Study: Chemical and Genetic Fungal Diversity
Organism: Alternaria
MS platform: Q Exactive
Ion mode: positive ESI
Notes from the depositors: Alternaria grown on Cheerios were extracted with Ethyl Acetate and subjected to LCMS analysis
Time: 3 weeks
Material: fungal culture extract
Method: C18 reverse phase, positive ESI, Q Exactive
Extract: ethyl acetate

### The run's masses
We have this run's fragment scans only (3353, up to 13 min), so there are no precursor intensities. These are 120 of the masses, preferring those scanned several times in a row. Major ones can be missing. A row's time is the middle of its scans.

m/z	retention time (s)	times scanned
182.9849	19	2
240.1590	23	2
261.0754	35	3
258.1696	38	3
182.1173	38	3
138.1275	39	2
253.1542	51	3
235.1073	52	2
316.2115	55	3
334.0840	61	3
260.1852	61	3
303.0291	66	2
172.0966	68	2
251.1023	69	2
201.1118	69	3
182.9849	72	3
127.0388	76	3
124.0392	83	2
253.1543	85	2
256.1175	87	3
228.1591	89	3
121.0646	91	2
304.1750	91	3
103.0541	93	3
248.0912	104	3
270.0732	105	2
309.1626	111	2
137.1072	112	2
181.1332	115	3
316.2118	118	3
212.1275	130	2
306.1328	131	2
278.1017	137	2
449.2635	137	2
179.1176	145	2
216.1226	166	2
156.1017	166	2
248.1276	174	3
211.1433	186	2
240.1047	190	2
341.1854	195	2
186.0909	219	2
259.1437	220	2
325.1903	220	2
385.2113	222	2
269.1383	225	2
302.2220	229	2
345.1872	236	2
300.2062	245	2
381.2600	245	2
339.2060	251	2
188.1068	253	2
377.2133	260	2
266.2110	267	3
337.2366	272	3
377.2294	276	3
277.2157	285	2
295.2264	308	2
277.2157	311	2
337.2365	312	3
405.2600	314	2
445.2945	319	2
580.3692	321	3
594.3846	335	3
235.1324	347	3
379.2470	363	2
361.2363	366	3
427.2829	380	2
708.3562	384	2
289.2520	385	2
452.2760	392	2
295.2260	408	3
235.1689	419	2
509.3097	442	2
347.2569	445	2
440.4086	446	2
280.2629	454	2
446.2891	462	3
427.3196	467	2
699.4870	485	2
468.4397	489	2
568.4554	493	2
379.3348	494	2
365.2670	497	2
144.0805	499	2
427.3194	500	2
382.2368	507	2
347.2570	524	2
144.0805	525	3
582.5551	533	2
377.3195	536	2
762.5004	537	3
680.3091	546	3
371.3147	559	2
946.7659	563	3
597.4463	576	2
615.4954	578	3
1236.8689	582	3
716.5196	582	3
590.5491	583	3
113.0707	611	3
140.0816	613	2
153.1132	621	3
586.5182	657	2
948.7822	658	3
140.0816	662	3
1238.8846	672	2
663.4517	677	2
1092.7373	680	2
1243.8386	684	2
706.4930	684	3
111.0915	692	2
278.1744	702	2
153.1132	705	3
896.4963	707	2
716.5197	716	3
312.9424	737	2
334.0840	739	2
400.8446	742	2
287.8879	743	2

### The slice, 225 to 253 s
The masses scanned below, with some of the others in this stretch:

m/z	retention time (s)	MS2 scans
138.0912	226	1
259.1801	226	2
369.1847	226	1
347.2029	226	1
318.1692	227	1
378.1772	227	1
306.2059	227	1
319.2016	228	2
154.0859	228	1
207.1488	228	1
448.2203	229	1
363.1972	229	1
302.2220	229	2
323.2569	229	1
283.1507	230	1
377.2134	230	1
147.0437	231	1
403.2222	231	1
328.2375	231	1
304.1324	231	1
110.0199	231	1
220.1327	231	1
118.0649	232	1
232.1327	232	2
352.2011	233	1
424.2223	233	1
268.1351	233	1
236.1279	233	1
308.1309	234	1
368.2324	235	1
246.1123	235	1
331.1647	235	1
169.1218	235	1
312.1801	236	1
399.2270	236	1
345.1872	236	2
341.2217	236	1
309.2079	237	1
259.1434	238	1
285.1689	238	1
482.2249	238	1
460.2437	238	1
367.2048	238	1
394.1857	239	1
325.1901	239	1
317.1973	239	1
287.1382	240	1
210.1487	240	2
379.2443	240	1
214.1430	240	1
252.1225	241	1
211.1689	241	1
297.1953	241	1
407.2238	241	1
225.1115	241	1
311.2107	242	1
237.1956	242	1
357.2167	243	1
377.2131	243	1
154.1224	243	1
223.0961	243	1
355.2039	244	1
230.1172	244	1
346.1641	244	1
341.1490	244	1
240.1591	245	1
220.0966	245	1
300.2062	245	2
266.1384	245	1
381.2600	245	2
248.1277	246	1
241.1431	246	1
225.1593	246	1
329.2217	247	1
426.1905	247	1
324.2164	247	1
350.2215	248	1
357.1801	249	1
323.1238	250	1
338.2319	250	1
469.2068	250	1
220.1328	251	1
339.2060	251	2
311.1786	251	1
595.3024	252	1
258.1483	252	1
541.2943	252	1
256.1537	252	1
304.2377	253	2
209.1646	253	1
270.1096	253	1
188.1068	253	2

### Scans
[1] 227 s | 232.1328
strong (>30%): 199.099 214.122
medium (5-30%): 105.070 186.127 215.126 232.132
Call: Composition C14H18NO2+; not identified further. Estimated probability 0.99.
Peak formulas, by exact mass: 232.132 precursor | 214.122 C14H16NO+ | 199.099 C13H13NO+• | 186.127 C13H16N+ | 105.070 C8H9+

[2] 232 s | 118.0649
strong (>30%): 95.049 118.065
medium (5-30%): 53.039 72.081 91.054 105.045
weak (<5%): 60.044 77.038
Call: Composition C8H8N+; not identified further.

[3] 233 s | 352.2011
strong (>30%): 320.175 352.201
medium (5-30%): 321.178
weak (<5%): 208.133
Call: Best ion formula, uncertain: C21H26N3O2+. Estimated probability 0.58.
Peak formulas, by exact mass: 352.201 precursor | 320.175 C20H22N3O+ | 208.133 C12H18NO2+

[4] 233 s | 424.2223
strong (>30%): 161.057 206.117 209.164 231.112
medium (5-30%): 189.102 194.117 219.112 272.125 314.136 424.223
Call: Ion C24H30N3O4+, likely [M+H]+ of C24H29N3O4; structure open. Estimated probability 0.80.
Peak formulas, by exact mass: 424.223 precursor | 231.112 C13H15N2O2+ | 219.112 C12H15N2O2+ | 209.164 C12H21N2O+ | 206.117 C12H16NO2+ | 194.117 C11H16NO2+ | 189.102 C11H13N2O+

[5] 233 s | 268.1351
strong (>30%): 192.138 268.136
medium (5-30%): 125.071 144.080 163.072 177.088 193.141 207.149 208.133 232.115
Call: Ranked ion formulas (unconfirmed): C14H22NO2S+, score 0.52. If right, neutral C14H21NO2S, [M+H]+. If C14H22NO2S+: fragment formulas: 232.115 C14H18NS+, 208.133 C12H18NO2+, 192.138 C12H18NO+, 144.080 C10H10N+. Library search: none.

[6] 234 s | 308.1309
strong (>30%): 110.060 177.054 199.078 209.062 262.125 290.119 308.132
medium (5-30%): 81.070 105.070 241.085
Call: Ion C16H22NO3S+, likely [M+H]+ of C16H21NO3S; structure open. Estimated probability 0.81.
Peak formulas, by exact mass: 308.132 precursor | 290.119 C16H20NO2S+ | 262.125 C15H20NOS+ | 209.062 C11H13O2S+ | 199.078 C10H15O2S+ | 177.054 C10H9O3+ | 110.060 C6H8NO+ | 105.070 C8H9+ | 81.070 C6H9+

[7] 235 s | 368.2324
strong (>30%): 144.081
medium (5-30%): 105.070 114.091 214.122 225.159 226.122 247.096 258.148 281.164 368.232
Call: Best ion formula, uncertain: C22H30N3O2+. Estimated probability 0.66. Likely class: Indoles and derivatives.
Peak formulas, by exact mass: 368.232 precursor | 281.164 C18H21N2O+ | 258.148 C16H20NO2+ | 226.122 C15H16NO+ | 225.159 C12H21N2O2+ | 214.122 C14H16NO+ | 144.081 C10H10N+ | 114.091 C6H12NO+ | 105.070 C8H9+

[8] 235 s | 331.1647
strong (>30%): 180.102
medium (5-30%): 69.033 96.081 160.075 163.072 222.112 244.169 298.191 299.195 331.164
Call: Best ion formula, uncertain: C18H23N2O4+. Estimated probability 0.57.
Peak formulas, by exact mass: 331.164 precursor | 244.169 C16H22NO+ | 222.112 C12H16NO3+ | 180.102 C10H14NO2+ | 160.075 C10H10NO+ | 96.081 C6H10N+ | 69.033 C4H5O+

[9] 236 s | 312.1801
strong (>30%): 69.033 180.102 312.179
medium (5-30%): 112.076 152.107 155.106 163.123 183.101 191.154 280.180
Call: Best ion formula, uncertain: C16H26NO5+. Estimated probability 0.59.
Peak formulas, by exact mass: 312.179 precursor | 183.101 C10H15O3+ | 180.102 C10H14NO2+ | 155.106 C9H15O2+ | 152.107 C9H14NO+ | 112.076 C6H10NO+ | 69.033 C4H5O+

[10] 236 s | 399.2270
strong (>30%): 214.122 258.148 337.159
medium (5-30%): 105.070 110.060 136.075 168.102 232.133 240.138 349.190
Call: Best ion formula, uncertain: C23H31N2O4+. Estimated probability 0.56.
Peak formulas, by exact mass: 349.190 C22H25N2O2+ | 258.148 C16H20NO2+ | 240.138 C16H18NO+ | 232.133 C14H18NO2+ | 214.122 C14H16NO+ | 168.102 C9H14NO2+ | 136.075 C8H10NO+ | 110.060 C6H8NO+ | 105.070 C8H9+

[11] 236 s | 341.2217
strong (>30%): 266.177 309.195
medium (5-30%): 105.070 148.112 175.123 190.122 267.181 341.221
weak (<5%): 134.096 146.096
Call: Ion C21H29N2O2+, likely [M+H]+ of C21H28N2O2; structure open. Estimated probability 0.84.
Peak formulas, by exact mass: 341.221 precursor | 309.195 C20H25N2O+ | 266.177 C18H22N2+• | 190.122 C12H16NO+ | 175.123 C11H15N2+ | 148.112 C10H14N+ | 146.096 C10H12N+ | 134.096 C9H12N+ | 105.070 C8H9+

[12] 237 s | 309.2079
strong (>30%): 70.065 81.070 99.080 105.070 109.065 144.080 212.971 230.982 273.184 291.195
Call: By mass alone: 144.080 C10H10N+, 109.065 C7H9O+, 105.070 C8H9+, 99.080 C6H11O+, 81.070 C6H9+, 70.065 C4H8N+. Formula: undetermined. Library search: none.

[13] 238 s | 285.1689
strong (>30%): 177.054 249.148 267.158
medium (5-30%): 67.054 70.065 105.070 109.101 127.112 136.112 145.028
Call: Precursor loses H2O to 267.158, 2 H2O to 249.148. By mass alone: 136.112 C9H14N+, 127.112 C8H15O+, 109.101 C8H13+, 105.070 C8H9+, 70.065 C4H8N+, 67.054 C5H7+. Formula: undetermined. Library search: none.

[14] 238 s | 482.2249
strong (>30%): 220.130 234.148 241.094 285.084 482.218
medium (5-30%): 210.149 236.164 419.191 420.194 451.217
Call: Formula: undetermined. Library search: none.

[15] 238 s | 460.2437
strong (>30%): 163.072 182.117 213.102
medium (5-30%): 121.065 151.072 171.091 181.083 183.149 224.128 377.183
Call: By mass alone: 171.091 C11H11N2+, 121.065 C8H9O+. Formula: undetermined. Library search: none.

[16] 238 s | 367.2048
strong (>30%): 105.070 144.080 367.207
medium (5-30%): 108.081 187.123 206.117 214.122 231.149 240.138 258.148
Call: By mass alone: 144.080 C10H10N+, 108.081 C7H10N+, 105.070 C8H9+. Ranked ion formulas (unconfirmed): C19H31N2O3S+, score 0.08. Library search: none.

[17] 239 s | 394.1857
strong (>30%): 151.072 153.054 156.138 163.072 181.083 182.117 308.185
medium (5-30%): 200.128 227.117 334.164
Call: Best ion formula, uncertain: C20H28NO7+. This scan alone may not settle the call. Estimated probability 0.78.
Peak formulas, by exact mass: 334.164 C18H24NO5+ | 308.185 C17H26NO4+ | 200.128 C10H18NO3+ | 182.117 C10H16NO2+ | 156.138 C9H18NO+ | 153.054 C8H9O3+

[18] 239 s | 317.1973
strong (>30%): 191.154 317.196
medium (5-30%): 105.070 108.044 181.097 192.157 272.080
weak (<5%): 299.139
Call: By mass alone: 108.044 C6H6NO+, 105.070 C8H9+. Formula: undetermined. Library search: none.

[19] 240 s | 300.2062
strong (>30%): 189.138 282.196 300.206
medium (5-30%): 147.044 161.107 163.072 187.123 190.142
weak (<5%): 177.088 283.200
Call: Best ion formula, uncertain: C18H26N3O+. Estimated probability 0.81.
Peak formulas, by exact mass: 300.206 precursor | 282.196 C18H24N3+ | 189.138 C12H17N2+ | 187.123 C12H15N2+ | 161.107 C10H13N2+

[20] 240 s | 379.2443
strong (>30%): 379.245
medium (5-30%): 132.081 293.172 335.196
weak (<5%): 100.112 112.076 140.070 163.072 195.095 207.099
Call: Best ion formula, uncertain: C20H36NaO5+. This ion alone may not settle the call. Estimated probability 0.76.
Peak formulas, by exact mass: 379.245 precursor | 293.172 C15H26NaO4+ | 207.099 C10H16NaO3+ | 163.072 C8H12NaO2+

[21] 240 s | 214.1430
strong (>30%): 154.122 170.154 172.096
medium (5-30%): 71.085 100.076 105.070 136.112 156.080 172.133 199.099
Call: Ion C11H20NO3+, likely [M+H]+ of C11H19NO3; structure open. Estimated probability 0.84.
Peak formulas, by exact mass: 172.133 C9H18NO2+ | 172.096 C8H14NO3+ | 170.154 C10H20NO+ | 154.122 C9H16NO+ | 136.112 C9H14N+ | 105.070 C8H9+ | 100.076 C5H10NO+ | 71.085 C5H11+

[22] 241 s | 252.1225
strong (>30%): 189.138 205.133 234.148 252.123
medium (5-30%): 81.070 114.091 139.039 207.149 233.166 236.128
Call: Composition C13H18NO4+; not identified further. This scan alone may not settle the call. Estimated probability 0.95.
Peak formulas, by exact mass: 252.123 precursor | 139.039 C7H7O3+ | 114.091 C6H12NO+ | 81.070 C6H9+

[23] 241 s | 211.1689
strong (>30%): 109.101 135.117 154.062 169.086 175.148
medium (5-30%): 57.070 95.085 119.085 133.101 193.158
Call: Ion C13H23O2+, likely [M+H]+ of C13H22O2; structure open. Estimated probability 0.99.
Peak formulas, by exact mass: 193.158 C13H21O+ | 175.148 C13H19+ | 135.117 C10H15+ | 133.101 C10H13+ | 109.101 C8H13+ | 95.085 C7H11+ | 57.070 C4H9+

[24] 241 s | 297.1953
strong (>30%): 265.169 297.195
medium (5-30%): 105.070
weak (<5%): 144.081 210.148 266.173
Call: Composition C19H25N2O+; not identified further. Estimated probability 0.98.
Peak formulas, by exact mass: 297.195 precursor | 265.169 C18H21N2+ | 144.081 C10H10N+ | 105.070 C8H9+

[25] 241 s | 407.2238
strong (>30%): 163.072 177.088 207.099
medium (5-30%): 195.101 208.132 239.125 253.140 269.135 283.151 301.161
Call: Ion C15H31N6O7+, likely [M+H]+ of C15H30N6O7; structure open. Estimated probability 0.75.
Ranked candidates for C15H30N6O7 [M+H]+: COCOCN(COC)c1nc(N(CO)COC)nc(N(COC)COC)n1 49% | other 51%
Peak formulas, by exact mass: 301.161 C11H21N6O4+ | 208.132 C12H18NO2+ | 207.099 C8H11N6O+ | 195.101 C11H15O3+ | 177.088 C7H9N6+ | 163.072 C6H7N6+

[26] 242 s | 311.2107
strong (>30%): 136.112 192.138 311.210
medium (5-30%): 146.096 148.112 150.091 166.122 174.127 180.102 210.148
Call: Composition C20H27N2O+; not identified further. Estimated probability 0.92.
Peak formulas, by exact mass: 311.210 precursor | 192.138 C12H18NO+ | 174.127 C12H16N+ | 166.122 C10H16NO+ | 150.091 C9H12NO+ | 148.112 C10H14N+ | 146.096 C10H12N+ | 136.112 C9H14N+

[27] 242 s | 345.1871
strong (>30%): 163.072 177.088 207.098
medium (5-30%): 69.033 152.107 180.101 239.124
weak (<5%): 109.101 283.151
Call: Best ion formula, uncertain: C13H25N6O5+. This ion alone may not settle the call. Estimated probability 0.75.
Peak formulas, by exact mass: 283.151 C11H19N6O3+ | 239.124 C9H15N6O2+ | 180.101 C10H14NO2+ | 177.088 C7H9N6+ | 163.072 C6H7N6+ | 152.107 C9H14NO+ | 109.101 C8H13+ | 69.033 C4H5O+

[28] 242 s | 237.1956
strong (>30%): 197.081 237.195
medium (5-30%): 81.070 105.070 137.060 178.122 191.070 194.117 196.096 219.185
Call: Precursor loses H2O to 219.185, C3H9N to 178.122. By mass alone: 105.070 C8H9+, 81.070 C6H9+. Formula: undetermined. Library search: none.

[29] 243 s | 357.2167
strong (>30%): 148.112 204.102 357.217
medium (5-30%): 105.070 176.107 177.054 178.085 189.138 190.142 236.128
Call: Best ion formula, uncertain: C21H29N2O3+. This ion alone may not settle the call. Estimated probability 0.87.
Peak formulas, by exact mass: 357.217 precursor | 236.128 C13H18NO3+ | 204.102 C12H14NO2+ | 189.138 C12H17N2+ | 178.085 C10H12NO2+ | 177.054 C10H9O3+ | 176.107 C11H14NO+ | 148.112 C10H14N+ | 105.070 C8H9+

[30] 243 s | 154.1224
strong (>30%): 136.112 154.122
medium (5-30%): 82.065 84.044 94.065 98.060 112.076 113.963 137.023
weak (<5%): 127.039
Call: Composition C9H16NO+; not identified further. Estimated probability 0.99.
Peak formulas, by exact mass: 154.122 precursor | 136.112 C9H14N+ | 112.076 C6H10NO+ | 98.060 C5H8NO+ | 94.065 C6H8N+ | 84.044 C4H6NO+ | 82.065 C5H8N+

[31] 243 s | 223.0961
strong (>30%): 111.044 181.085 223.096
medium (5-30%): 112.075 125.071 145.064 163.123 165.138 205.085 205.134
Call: Ion C12H15O4+, likely [M+H]+ of C12H14O4; structure open. Estimated probability 0.83.
Ranked candidates for C12H14O4 [M+H]+: Phomapyrone D, COc1cc(C(C)=CC(C)=O)oc(=O)c1C 12% | COc1cc(=O)oc(C(C)=CC(C)=O)c1C (in silico) 4% | Chenopodolan F, COC1=C(C)OC2OC(C)=CC(C(C)=O)=C12 3% | COc1cc(C=C(C)C(C)=O)oc(=O)c1C (in silico) 3% | other 78%
Peak formulas, by exact mass: 223.096 precursor | 205.085 C12H13O3+ | 181.085 C10H13O3+ | 145.064 C10H9O+ | 111.044 C6H7O2+

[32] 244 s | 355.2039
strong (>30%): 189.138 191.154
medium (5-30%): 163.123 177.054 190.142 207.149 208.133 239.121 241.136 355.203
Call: Ranked ion formulas (unconfirmed): C18H31N2O3S+, score 0.57. If right, neutral C18H30N2O3S, [M+H]+. If C18H31N2O3S+: peaks explained: 241.136 C12H21N2OS+, 239.121 C12H19N2OS+, 208.133 C12H18NO2+, 207.149 C12H19N2O+, 191.154 C12H19N2+, 189.138 C12H17N2+, 177.054 C10H9O3+, 163.123 C10H15N2+. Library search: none.

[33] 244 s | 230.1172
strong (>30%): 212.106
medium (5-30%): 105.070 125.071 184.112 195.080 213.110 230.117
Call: Composition C14H16NO2+; not identified further. Estimated probability 0.98.
Peak formulas, by exact mass: 230.117 precursor | 212.106 C14H14NO+ | 195.080 C14H11O+ | 184.112 C13H14N+ | 105.070 C8H9+

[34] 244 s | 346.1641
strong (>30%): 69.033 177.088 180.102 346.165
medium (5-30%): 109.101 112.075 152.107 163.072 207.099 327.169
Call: Ion C19H24NO5+, likely [M+H]+ of C19H23NO5; structure open. Estimated probability 0.71.
Ranked candidates for C19H23NO5 [M+H]+: CC(=O)CN1C2CC(OC(=O)C(CO)c3ccccc3)CC1C1OC12 19% | other 81%
Peak formulas, by exact mass: 346.165 precursor | 180.102 C10H14NO2+ | 152.107 C9H14NO+ | 112.075 C6H10NO+ | 109.101 C8H13+ | 69.033 C4H5O+

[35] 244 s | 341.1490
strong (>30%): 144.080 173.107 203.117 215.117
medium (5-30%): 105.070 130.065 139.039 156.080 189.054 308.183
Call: Ion C19H21N2O4+, likely [M+H]+ of C19H20N2O4; structure open. Estimated probability 0.98. Likely class: Indoles and derivatives.
Peak formulas, by exact mass: 215.117 C13H15N2O+ | 203.117 C12H15N2O+ | 189.054 C11H9O3+ | 173.107 C11H13N2+ | 156.080 C11H10N+ | 144.080 C10H10N+ | 139.039 C7H7O3+ | 130.065 C9H8N+ | 105.070 C8H9+

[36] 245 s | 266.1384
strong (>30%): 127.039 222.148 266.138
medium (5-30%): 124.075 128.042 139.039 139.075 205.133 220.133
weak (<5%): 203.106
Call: Best ion formula, uncertain: C14H20NO4+. Estimated probability 0.86.
Peak formulas, by exact mass: 266.138 precursor | 222.148 C13H20NO2+ | 220.133 C13H18NO2+ | 203.106 C13H15O2+ | 139.075 C8H11O2+ | 139.039 C7H7O3+ | 127.039 C6H7O3+ | 124.075 C7H10NO+

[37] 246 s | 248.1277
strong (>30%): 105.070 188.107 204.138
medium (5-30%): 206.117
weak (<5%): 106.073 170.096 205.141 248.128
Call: Ion C14H18NO3+, likely [M+H]+ of C14H17NO3; structure open. Estimated probability 0.90.
Peak formulas, by exact mass: 248.128 precursor | 206.117 C12H16NO2+ | 204.138 C13H18NO+ | 188.107 C12H14NO+ | 170.096 C12H12N+ | 105.070 C8H9+

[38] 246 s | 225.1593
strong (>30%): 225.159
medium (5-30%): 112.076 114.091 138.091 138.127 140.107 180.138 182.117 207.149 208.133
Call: Composition C12H21N2O2+; not identified further. Estimated probability 0.96.
Peak formulas, by exact mass: 225.159 precursor | 208.133 C12H18NO2+ | 207.149 C12H19N2O+ | 182.117 C10H16NO2+ | 180.138 C11H18NO+ | 140.107 C8H14NO+ | 138.127 C9H16N+ | 138.091 C8H12NO+ | 114.091 C6H12NO+ | 112.076 C6H10NO+

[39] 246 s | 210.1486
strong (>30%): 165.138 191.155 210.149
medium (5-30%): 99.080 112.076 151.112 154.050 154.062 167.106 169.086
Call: Best ion formula, uncertain: C12H20NO2+.

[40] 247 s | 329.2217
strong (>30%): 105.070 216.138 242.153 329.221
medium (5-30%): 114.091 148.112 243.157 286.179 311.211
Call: Ion C20H29N2O2+, likely [M+H]+ of C20H28N2O2; structure open. Estimated probability 0.74.
Peak formulas, by exact mass: 329.221 precursor | 311.211 C20H27N2O+ | 286.179 C18H24NO2+ | 242.153 C16H20NO+ | 216.138 C14H18NO+ | 148.112 C10H14N+ | 114.091 C6H12NO+ | 105.070 C8H9+

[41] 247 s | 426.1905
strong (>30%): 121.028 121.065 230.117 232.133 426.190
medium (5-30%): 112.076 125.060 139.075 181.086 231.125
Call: Ion C24H28NO6+, likely [M+H]+ of C24H27NO6; structure open. Estimated probability 0.85.
Peak formulas, by exact mass: 426.190 precursor | 232.133 C14H18NO2+ | 231.125 C14H17NO2+• | 230.117 C14H16NO2+ | 181.086 C10H13O3+ | 139.075 C8H11O2+ | 125.060 C7H9O2+ | 121.065 C8H9O+ | 121.028 C7H5O2+ | 112.076 C6H10NO+

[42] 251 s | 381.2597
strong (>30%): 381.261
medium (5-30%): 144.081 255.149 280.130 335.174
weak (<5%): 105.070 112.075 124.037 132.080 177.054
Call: By mass alone: 144.081 C10H10N+, 132.080 C9H10N+, 112.075 C6H10NO+, 105.070 C8H9+. Formula: undetermined. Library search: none.

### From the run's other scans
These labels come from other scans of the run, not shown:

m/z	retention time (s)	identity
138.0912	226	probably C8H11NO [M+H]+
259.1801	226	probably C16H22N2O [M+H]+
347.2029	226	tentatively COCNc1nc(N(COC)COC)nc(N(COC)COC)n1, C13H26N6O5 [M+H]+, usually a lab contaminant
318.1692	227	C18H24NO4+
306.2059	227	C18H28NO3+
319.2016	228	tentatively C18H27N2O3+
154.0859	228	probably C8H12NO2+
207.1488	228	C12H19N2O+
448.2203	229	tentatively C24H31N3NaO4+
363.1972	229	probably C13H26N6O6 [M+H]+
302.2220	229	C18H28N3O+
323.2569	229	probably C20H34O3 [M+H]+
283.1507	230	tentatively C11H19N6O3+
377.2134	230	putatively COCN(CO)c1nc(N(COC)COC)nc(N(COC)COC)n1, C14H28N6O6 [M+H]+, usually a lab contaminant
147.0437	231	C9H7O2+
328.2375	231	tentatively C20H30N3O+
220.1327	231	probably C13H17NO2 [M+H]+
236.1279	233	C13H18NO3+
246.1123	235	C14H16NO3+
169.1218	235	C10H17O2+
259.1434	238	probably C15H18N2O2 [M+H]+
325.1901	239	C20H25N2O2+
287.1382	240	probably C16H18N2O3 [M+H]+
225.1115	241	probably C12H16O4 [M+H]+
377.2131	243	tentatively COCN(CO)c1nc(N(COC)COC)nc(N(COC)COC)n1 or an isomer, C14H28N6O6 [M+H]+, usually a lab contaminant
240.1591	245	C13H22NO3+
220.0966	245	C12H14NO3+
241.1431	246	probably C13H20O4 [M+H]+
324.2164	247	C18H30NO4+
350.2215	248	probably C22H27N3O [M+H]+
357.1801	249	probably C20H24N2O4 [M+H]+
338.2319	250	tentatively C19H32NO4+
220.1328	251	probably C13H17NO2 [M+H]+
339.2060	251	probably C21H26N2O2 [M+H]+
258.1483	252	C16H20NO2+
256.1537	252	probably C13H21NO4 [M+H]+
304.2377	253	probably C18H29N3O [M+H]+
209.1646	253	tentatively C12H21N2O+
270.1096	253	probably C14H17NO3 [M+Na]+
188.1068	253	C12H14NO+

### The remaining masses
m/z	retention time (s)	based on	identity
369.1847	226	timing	probably [M+Na]+ of the molecule that gives 347.2029 (tentatively COCNc1nc(N(COC)COC)nc(N(COC)COC)n1), usually a lab contaminant
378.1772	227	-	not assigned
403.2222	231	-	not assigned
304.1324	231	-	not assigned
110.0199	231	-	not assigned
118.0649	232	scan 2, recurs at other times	probably C8H8N+ (perhaps background, or a peak's tail)
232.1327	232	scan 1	C14H18NO2+
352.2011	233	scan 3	tentatively C21H26N3O2+
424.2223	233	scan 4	probably C24H29N3O4 [M+H]+
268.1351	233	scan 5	not assigned
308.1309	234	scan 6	probably C16H21NO3S [M+H]+
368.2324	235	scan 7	tentatively C22H30N3O2+
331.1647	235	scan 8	tentatively C18H23N2O4+
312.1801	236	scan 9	tentatively C16H26NO5+
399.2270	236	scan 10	tentatively C23H31N2O4+
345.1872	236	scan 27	tentatively C13H25N6O5+
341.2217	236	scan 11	probably C21H28N2O2 [M+H]+
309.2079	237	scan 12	not assigned
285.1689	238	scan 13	not assigned
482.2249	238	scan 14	not assigned
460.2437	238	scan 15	not assigned
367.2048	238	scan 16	not assigned
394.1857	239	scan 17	tentatively C20H28NO7+
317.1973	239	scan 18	not assigned
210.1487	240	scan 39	tentatively C12H20NO2+
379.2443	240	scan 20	tentatively C20H36NaO5+
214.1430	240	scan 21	probably C11H19NO3 [M+H]+
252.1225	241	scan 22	probably C13H18NO4+
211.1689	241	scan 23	probably C13H22O2 [M+H]+
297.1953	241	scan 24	C19H25N2O+
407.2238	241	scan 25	probably C15H30N6O7 [M+H]+
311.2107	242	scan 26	C20H27N2O+
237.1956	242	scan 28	not assigned
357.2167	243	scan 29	tentatively C21H29N2O3+
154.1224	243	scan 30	C9H16NO+
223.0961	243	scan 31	probably C12H14O4 [M+H]+
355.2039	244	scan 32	not assigned
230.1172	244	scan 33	C14H16NO2+
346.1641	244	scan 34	probably C19H23NO5 [M+H]+
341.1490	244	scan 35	probably C19H20N2O4 [M+H]+
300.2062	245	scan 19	tentatively C18H26N3O+
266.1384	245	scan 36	tentatively C14H20NO4+
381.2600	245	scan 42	not assigned
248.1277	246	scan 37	probably C14H17NO3 [M+H]+
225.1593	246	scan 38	C12H21N2O2+
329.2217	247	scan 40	probably C20H28N2O2 [M+H]+
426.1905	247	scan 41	probably C24H27NO6 [M+H]+
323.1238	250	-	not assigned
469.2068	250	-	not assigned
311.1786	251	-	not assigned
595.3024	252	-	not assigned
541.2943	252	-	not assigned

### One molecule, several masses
- At 226 s, 2 masses probably come from one molecule, tentatively COCNc1nc(N(COC)COC)nc(N(COC)COC)n1 (C13H26N6O5), usually a lab contaminant: 347.2029 [M+H]+ and 369.1847 [M+Na]+.